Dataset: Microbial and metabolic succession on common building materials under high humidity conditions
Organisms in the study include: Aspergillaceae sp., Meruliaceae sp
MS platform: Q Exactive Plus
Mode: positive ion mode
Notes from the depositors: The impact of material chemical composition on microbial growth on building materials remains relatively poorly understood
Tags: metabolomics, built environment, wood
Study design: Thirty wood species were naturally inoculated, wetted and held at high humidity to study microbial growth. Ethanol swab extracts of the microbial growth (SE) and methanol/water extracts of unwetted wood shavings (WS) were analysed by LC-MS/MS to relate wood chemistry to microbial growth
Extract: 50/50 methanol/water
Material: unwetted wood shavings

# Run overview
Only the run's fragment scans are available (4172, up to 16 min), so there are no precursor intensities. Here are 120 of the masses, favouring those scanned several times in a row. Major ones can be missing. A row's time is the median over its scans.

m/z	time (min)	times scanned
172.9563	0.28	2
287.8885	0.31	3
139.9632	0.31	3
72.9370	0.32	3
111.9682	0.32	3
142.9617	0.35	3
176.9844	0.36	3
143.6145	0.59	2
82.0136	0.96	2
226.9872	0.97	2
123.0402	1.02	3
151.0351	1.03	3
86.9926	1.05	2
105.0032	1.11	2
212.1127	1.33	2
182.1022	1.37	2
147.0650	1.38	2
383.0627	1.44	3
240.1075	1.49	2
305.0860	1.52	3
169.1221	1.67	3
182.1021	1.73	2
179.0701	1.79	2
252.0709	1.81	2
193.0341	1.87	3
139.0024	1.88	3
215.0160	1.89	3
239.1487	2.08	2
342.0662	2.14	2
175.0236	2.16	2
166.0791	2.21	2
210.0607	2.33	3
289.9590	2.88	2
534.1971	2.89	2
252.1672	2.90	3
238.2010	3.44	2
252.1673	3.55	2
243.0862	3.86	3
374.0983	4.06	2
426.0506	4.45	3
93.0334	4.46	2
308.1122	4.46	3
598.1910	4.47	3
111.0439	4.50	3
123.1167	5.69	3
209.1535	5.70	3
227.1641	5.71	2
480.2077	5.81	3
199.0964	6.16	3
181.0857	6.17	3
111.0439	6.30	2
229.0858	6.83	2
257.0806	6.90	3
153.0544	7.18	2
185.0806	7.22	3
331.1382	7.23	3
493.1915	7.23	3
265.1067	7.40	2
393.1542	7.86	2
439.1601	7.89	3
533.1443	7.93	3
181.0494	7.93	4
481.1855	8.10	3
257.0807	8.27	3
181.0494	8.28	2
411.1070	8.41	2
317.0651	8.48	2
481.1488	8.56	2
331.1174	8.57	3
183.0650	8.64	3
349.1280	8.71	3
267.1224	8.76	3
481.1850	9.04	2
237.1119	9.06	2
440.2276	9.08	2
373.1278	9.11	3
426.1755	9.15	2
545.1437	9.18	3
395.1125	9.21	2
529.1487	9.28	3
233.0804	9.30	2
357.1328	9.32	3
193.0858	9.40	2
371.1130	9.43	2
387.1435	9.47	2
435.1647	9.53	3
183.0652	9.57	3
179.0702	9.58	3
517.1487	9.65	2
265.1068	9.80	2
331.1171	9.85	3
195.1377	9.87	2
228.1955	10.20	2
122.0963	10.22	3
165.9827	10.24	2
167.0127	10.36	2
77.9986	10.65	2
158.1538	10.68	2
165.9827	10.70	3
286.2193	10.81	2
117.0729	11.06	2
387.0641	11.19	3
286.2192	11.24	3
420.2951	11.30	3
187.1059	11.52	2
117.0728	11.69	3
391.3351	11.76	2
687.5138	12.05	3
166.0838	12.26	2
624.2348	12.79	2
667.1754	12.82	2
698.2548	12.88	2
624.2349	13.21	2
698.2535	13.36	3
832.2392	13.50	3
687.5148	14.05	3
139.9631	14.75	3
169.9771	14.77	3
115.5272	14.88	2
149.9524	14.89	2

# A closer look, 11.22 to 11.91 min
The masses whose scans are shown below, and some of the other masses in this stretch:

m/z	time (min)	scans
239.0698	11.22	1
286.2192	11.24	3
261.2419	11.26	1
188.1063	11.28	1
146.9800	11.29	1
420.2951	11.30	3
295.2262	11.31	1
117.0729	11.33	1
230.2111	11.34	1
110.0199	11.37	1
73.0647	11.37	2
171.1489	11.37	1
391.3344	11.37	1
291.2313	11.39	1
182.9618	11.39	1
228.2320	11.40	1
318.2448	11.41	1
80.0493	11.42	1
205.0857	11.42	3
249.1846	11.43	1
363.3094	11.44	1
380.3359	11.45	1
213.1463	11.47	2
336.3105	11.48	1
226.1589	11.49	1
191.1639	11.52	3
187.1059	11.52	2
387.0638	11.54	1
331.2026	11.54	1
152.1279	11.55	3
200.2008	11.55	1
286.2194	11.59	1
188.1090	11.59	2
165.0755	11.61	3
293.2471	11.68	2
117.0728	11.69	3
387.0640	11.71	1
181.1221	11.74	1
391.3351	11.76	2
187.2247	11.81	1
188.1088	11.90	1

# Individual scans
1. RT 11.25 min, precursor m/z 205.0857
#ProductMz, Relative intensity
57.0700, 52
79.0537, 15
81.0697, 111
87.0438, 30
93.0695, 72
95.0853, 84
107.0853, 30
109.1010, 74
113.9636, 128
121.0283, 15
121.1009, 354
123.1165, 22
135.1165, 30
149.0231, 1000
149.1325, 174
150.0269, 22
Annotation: Ion formula C12H13O3+; adduct and structure open. Likely class: Benzene and substituted derivatives.
Annotated peaks:
- 149.0231 C8H5O3+ loss of C4H8
- 121.1009 C9H13+ loss of C3O3
- 93.0695 C7H9+ loss of C5H4O3
- 81.0697 C6H9+ loss of C6H4O3
- 57.0700 C4H9+ loss of C8H4O3

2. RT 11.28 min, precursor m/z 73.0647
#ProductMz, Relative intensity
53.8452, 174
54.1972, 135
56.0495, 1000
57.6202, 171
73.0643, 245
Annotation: Ion formula C4H9O+; adduct and structure open. This scan alone may not settle the call. Much of the strong signal is not assigned to this ion.

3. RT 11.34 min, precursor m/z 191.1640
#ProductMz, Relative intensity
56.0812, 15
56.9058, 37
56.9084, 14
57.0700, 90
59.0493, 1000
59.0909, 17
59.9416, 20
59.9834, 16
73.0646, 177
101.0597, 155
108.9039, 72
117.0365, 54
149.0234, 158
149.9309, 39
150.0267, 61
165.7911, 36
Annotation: Likely formula C10H22O3 ([M+H]+, ion C10H23O3+).
Annotated peaks:
- 101.0597 C5H9O2+
- 73.0646 C4H9O+ loss of C6H14O2
- 59.0493 C3H7O+ loss of C7H16O2
- 57.0700 C4H9+ loss of C6H14O3
Ranked candidates for C10H22O3 [M+H]+:
- 1-(1-butoxypropan-2-yloxy)propan-2-ol, CCCCOCC(C)OCC(C)O 0.17
- 3-(3-butoxypropoxy)propan-1-ol, CCCCOCCCOCCCO (in silico) 0.03
- none of these 0.80

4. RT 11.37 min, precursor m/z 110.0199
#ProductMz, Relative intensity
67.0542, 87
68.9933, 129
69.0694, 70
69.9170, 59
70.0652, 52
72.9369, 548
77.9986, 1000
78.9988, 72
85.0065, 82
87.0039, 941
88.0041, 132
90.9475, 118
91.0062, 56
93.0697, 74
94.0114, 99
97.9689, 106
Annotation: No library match. Formula: undetermined.

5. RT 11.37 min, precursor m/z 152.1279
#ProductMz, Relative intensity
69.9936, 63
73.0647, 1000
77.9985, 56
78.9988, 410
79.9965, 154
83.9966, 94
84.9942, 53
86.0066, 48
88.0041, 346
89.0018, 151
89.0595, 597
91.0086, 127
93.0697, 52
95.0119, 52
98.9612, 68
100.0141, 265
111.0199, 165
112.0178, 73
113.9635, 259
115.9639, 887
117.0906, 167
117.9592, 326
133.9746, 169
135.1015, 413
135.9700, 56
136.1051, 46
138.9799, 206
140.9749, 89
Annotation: Tentatively 2-(2-Ethoxyethoxy)ethanol, CCOCCOCCO (C6H14O3, [M+NH4]+). Much of the strong signal is not assigned to this ion.

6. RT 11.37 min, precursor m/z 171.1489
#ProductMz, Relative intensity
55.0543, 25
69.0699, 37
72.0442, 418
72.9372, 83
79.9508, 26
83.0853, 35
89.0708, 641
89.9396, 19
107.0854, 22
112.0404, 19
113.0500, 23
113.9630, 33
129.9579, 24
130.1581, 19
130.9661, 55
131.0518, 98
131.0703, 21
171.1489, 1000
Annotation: Likely formula C9H18N2O ([M+H]+, ion C9H19N2O+).
Annotated peaks:
- 171.1489 precursor
- 89.0708 C3H9N2O+ loss of C6H10
- 83.0853 C6H11+ loss of C3H8N2O
- 72.0442 C3H6NO+ loss of C6H13N
- 69.0699 C5H9+ loss of C4H10N2O
Ranked candidates for C9H18N2O [M+H]+:
- 3-Cyclohexyl-1,1-dimethylurea, CN(C)C(=O)NC1CCCCC1 0.23
- none of these 0.77

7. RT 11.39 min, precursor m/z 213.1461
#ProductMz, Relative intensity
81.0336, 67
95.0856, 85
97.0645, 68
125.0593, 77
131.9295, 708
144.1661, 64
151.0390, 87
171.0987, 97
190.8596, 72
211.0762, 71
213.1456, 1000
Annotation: Ion formula C10H22NaO3+; adduct and structure open. Another ion of the same compound would help confirm this.

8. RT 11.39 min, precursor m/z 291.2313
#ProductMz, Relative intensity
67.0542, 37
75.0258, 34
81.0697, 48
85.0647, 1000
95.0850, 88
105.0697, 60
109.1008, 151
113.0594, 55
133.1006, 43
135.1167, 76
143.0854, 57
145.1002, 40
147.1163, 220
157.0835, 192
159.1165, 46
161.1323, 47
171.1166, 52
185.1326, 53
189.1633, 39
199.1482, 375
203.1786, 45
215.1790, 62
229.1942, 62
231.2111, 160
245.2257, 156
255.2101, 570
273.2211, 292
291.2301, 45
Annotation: Ion formula C19H31O2+; adduct and structure open.
Annotated peaks:
- 291.2301 precursor
- 273.2211 C19H29O+ loss of H2O
- 255.2101 C19H27+ loss of 2 H2O
- 245.2257 C18H29+ loss of CH2O2
- 231.2111 C17H27+ loss of C2H4O2
- 229.1942 C17H25+ loss of C2H6O2
- 215.1790 C16H23+ loss of C3H8O2
- 203.1786 C15H23+ loss of C4H8O2
- 161.1323 C12H17+ loss of C7H14O2
- 159.1165 C12H15+ loss of C7H16O2
- 147.1163 C11H15+ loss of C8H16O2
- 143.0854 C11H11+
- 135.1167 C10H15+ loss of C9H16O2
- 133.1006 C10H13+ loss of C9H18O2
- 113.0594 C6H9O2+ loss of C13H22
- 109.1008 C8H13+ loss of C11H18O2
- 105.0697 C8H9+ loss of C11H22O2
- 95.0850 C7H11+ loss of C12H20O2
- 85.0647 C5H9O+
- 81.0697 C6H9+

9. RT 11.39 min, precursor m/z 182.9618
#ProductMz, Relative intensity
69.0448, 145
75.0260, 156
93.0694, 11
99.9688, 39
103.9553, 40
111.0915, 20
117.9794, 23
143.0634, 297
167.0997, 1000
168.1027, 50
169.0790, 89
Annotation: Likely inorganic or metal-containing ion. This scan alone may not settle the call.

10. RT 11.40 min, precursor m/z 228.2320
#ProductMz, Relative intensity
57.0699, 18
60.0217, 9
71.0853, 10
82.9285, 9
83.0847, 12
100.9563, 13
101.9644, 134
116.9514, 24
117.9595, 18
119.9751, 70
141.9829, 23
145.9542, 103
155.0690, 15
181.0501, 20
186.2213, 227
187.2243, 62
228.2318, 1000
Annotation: Likely formula C14H29NO ([M+H]+, ion C14H30NO+).

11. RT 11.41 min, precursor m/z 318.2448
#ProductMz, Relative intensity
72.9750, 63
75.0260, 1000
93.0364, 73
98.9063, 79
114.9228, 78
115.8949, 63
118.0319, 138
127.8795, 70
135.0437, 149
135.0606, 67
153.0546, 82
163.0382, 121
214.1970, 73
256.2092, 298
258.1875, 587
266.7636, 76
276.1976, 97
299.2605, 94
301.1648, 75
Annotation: Best ion formula, uncertain: C20H32NO2+. This scan alone may not settle the call. Much of the strong signal is not assigned to this ion.

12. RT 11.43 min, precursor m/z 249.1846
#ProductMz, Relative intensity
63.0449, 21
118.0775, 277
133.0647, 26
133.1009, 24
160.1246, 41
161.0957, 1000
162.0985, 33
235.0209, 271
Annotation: Ion formula C16H25O2+; adduct and structure open. May be an in-source fragment.
Annotated peaks:
- 161.0957 C11H13O+ loss of C5H12O
- 118.0775 C9H10+•

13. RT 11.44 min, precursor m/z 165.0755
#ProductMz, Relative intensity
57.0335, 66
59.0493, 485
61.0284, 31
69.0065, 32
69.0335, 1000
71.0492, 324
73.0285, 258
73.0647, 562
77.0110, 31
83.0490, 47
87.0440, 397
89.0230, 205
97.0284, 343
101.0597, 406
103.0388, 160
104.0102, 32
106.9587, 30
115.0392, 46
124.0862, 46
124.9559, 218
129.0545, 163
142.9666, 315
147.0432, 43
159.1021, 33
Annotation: Likely formula C6H12O5 ([M+H]+, ion C6H13O5+).
Annotated peaks:
- 129.0545 C6H9O3+ loss of 2 H2O
- 115.0392 C5H7O3+
- 103.0388 C4H7O3+ loss of C2H6O2
- 101.0597 C5H9O2+ loss of CH2O2 + H2O
- 97.0284 C5H5O2+
- 89.0230 C3H5O3+ loss of C3H8O2
- 87.0440 C4H7O2+ loss of C2H6O3
- 83.0490 C5H7O+
- 73.0647 C4H9O+ loss of C2H4O4
- 73.0285 C3H5O2+ loss of C3H8O3
- 71.0492 C4H7O+ loss of C2H6O4
- 69.0335 C4H5O+
- 59.0493 C3H7O+ loss of C3H6O4
- 57.0335 C3H5O+ loss of C3H8O4
Ranked candidates for C6H12O5 [M+H]+:
- 2-o-methylxylose, COC(C=O)C(O)C(O)CO 0.04
- 3,3,4-trihydroxy-2-methoxypentanal, COC(C=O)C(O)(O)C(C)O 0.03
- 3-O-Methyl-xylose, COC(C(O)C=O)C(O)CO 0.03
- COC(C(=O)O)C(O)C(C)O (in silico) 0.03
- none of these 0.87

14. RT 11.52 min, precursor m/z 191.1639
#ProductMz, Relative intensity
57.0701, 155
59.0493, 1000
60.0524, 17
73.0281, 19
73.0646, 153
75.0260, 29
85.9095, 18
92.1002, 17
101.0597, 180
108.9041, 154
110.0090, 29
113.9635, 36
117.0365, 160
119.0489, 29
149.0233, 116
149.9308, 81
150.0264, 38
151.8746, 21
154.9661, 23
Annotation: Likely formula C10H22O3 ([M+H]+, ion C10H23O3+). Likely class: Organooxygen compounds.
Annotated peaks:
- 101.0597 C5H9O2+
- 73.0646 C4H9O+ loss of C6H14O2
- 59.0493 C3H7O+ loss of C7H16O2
- 57.0701 C4H9+ loss of C6H14O3
Ranked candidates for C10H22O3 [M+H]+:
- 1-(1-butoxypropan-2-yloxy)propan-2-ol, CCCCOCC(C)OCC(C)O 0.17
- 3-(3-butoxypropoxy)propan-1-ol, CCCCOCCCOCCCO (in silico) 0.03
- none of these 0.80

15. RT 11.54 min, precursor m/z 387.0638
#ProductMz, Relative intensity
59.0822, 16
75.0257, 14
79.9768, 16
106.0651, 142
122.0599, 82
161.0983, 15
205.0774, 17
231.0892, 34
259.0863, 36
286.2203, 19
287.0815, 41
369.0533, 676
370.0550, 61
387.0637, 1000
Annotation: Likely formula C18H14N2O6S ([M+H]+, ion C18H15N2O6S+).
Annotated peaks:
- 387.0637 precursor
- 369.0533 C18H13N2O5S+ loss of H2O
- 287.0815 C18H11N2O2+
- 259.0863 C17H11N2O+ loss of CH4O5S
- 122.0599 C7H8NO+
- 106.0651 C7H8N+
Ranked candidates for C18H14N2O6S [M+H]+:
- Cc1ccc(N=Nc2c(O)c(C(=O)O)cc3ccccc23)c(S(=O)(=O)O)c1 0.46
- Cc1ccccc1N=Nc1c(O)c(C(=O)O)cc2cc(S(=O)(=O)O)ccc12 (in silico) 0.06
- none of these 0.48

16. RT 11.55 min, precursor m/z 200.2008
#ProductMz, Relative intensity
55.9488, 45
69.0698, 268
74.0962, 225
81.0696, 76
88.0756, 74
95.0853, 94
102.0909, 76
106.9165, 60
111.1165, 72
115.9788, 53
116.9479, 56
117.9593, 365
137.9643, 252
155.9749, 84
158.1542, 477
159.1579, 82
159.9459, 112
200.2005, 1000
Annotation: Likely formula C12H25NO ([M+H]+, ion C12H26NO+). Likely class: Fatty Acyls.
Annotated peaks:
- 200.2005 precursor
- 158.1542 C9H20NO+ loss of C3H6
- 111.1165 C8H15+ loss of C4H11NO
- 102.0909 C5H12NO+ loss of C7H14
- 95.0853 C7H11+
- 88.0756 C4H10NO+ loss of C8H16
- 81.0696 C6H9+
- 74.0962 C4H12N+ loss of C8H14O
- 69.0698 C5H9+ loss of C7H17NO

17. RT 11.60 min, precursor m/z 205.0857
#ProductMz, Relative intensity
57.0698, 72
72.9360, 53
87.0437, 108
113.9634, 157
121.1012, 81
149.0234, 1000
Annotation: Ion formula C12H13O3+; adduct and structure open.
Annotated peaks:
- 149.0234 C8H5O3+ loss of C4H8
- 121.1012 C9H13+ loss of C3O3
- 87.0437 C4H7O2+ loss of C8H6O
- 57.0698 C4H9+ loss of C8H4O3

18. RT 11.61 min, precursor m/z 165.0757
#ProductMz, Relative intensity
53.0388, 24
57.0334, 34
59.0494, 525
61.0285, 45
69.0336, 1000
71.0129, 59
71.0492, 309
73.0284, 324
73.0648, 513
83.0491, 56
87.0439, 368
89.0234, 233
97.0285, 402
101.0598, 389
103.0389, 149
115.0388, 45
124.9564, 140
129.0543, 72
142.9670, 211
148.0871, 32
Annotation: Likely formula C6H12O5 ([M+H]+, ion C6H13O5+).
Annotated peaks:
- 129.0543 C6H9O3+ loss of 2 H2O
- 115.0388 C5H7O3+
- 103.0389 C4H7O3+ loss of C2H6O2
- 101.0598 C5H9O2+ loss of CH2O2 + H2O
- 97.0285 C5H5O2+
- 89.0234 C3H5O3+ loss of C3H8O2
- 87.0439 C4H7O2+ loss of C2H6O3
- 83.0491 C5H7O+
- 73.0648 C4H9O+ loss of C2H4O4
- 73.0284 C3H5O2+ loss of C3H8O3
- 71.0492 C4H7O+ loss of C2H6O4
- 71.0129 C3H3O2+
- 69.0336 C4H5O+
- 61.0285 C2H5O2+ loss of C4H8O3
- 59.0494 C3H7O+ loss of C3H6O4
Ranked candidates for C6H12O5 [M+H]+:
- 2-o-methylxylose, COC(C=O)C(O)C(O)CO 0.04
- 3,3,4-trihydroxy-2-methoxypentanal, COC(C=O)C(O)(O)C(C)O 0.03
- 3-O-Methyl-xylose, COC(C(O)C=O)C(O)CO 0.03
- COC(C(=O)O)C(O)C(C)O (in silico) 0.03
- none of these 0.87

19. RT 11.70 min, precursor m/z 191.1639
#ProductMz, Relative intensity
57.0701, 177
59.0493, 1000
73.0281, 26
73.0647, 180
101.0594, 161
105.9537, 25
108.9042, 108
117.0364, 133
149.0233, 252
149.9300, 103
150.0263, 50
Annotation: Likely formula C10H22O3 ([M+H]+, ion C10H23O3+).
Annotated peaks:
- 101.0594 C5H9O2+
- 73.0647 C4H9O+ loss of C6H14O2
- 59.0493 C3H7O+ loss of C7H16O2
- 57.0701 C4H9+ loss of C6H14O3
Ranked candidates for C10H22O3 [M+H]+:
- 1-(1-butoxypropan-2-yloxy)propan-2-ol, CCCCOCC(C)OCC(C)O 0.17
- 3-(3-butoxypropoxy)propan-1-ol, CCCCOCCCOCCCO (in silico) 0.03
- none of these 0.80

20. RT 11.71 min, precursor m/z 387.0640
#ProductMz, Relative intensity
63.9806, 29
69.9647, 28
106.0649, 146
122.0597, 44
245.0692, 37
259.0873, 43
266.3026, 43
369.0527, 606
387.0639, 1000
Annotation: Likely formula C18H14N2O6S ([M+H]+, ion C18H15N2O6S+).
Annotated peaks:
- 387.0639 precursor
- 369.0527 C18H13N2O5S+ loss of H2O
- 259.0873 C17H11N2O+ loss of CH4O5S
- 122.0597 C7H8NO+
- 106.0649 C7H8N+
Ranked candidates for C18H14N2O6S [M+H]+:
- Cc1ccc(N=Nc2c(O)c(C(=O)O)cc3ccccc23)c(S(=O)(=O)O)c1 0.46
- Cc1ccccc1N=Nc1c(O)c(C(=O)O)cc2cc(S(=O)(=O)O)ccc12 (in silico) 0.06
- none of these 0.48

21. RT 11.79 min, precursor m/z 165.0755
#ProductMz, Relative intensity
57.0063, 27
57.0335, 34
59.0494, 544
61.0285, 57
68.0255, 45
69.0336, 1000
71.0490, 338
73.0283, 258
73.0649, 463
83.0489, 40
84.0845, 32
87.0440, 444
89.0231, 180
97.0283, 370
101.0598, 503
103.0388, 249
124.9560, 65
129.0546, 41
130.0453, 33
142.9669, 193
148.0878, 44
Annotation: Likely formula C6H12O5 ([M+H]+, ion C6H13O5+).
Annotated peaks:
- 129.0546 C6H9O3+ loss of 2 H2O
- 103.0388 C4H7O3+ loss of C2H6O2
- 101.0598 C5H9O2+ loss of CH2O2 + H2O
- 97.0283 C5H5O2+
- 89.0231 C3H5O3+ loss of C3H8O2
- 87.0440 C4H7O2+ loss of C2H6O3
- 83.0489 C5H7O+
- 73.0649 C4H9O+ loss of C2H4O4
- 73.0283 C3H5O2+ loss of C3H8O3
- 71.0490 C4H7O+ loss of C2H6O4
- 69.0336 C4H5O+
- 61.0285 C2H5O2+ loss of C4H8O3
- 59.0494 C3H7O+ loss of C3H6O4
Ranked candidates for C6H12O5 [M+H]+:
- 2-o-methylxylose, COC(C=O)C(O)C(O)CO 0.04
- 3,3,4-trihydroxy-2-methoxypentanal, COC(C=O)C(O)(O)C(C)O 0.03
- 3-O-Methyl-xylose, COC(C(O)C=O)C(O)CO 0.03
- COC(C(=O)O)C(O)C(C)O (in silico) 0.03
- none of these 0.87

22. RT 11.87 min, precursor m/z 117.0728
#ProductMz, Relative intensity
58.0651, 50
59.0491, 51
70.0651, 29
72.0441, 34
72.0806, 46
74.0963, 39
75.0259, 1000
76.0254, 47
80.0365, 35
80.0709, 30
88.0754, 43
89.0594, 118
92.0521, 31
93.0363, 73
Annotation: Ion formula C6H13S+; adduct and structure open. Another ion of the same compound would help confirm this.
Annotated peaks:
- 75.0259 C3H7S+ loss of C3H6

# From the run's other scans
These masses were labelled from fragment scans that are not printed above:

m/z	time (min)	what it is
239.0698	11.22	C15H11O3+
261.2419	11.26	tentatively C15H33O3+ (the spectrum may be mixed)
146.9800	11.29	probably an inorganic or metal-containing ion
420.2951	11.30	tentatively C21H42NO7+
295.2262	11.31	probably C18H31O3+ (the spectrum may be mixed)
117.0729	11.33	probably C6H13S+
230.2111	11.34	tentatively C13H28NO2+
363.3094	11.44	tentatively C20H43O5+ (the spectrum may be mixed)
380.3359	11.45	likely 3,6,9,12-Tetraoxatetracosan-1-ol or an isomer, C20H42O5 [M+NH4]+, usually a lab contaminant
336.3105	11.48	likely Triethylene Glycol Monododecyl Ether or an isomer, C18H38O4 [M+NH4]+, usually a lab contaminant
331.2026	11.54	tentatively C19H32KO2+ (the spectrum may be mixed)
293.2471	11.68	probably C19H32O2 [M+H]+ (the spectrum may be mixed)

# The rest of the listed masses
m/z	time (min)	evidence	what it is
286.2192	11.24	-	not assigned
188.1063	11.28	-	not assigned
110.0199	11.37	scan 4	not assigned
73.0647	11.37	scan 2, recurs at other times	probably C4H9O+ (the spectrum may be mixed) (perhaps background, or a peak's tail)
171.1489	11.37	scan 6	probably C9H18N2O [M+H]+
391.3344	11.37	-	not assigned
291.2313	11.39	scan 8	C19H31O2+
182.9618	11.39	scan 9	probably an inorganic or metal-containing ion
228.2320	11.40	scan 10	probably C14H29NO [M+H]+
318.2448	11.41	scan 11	tentatively C20H32NO2+ (the spectrum may be mixed)
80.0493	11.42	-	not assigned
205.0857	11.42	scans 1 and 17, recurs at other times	C12H13O3+ (perhaps background, or a peak's tail)
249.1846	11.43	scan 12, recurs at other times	C16H25O2+ (perhaps background, or a peak's tail)
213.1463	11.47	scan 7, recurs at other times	probably C10H22NaO3+ (perhaps background, or a peak's tail)
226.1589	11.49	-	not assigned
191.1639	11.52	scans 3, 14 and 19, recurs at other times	probably C10H22O3 [M+H]+ (perhaps background, or a peak's tail)
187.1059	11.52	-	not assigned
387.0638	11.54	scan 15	probably C18H14N2O6S [M+H]+
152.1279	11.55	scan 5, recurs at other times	tentatively 2-(2-Ethoxyethoxy)ethanol, C6H14O3 [M+NH4]+ (the spectrum may be mixed), usually a lab contaminant (perhaps background, or a peak's tail)
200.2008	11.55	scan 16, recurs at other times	probably C12H25NO [M+H]+ (perhaps background, or a peak's tail)
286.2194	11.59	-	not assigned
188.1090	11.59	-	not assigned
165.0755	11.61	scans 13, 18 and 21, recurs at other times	probably C6H12O5 [M+H]+ (perhaps background, or a peak's tail)
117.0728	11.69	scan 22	probably C6H13S+
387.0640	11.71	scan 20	probably C18H14N2O6S [M+H]+
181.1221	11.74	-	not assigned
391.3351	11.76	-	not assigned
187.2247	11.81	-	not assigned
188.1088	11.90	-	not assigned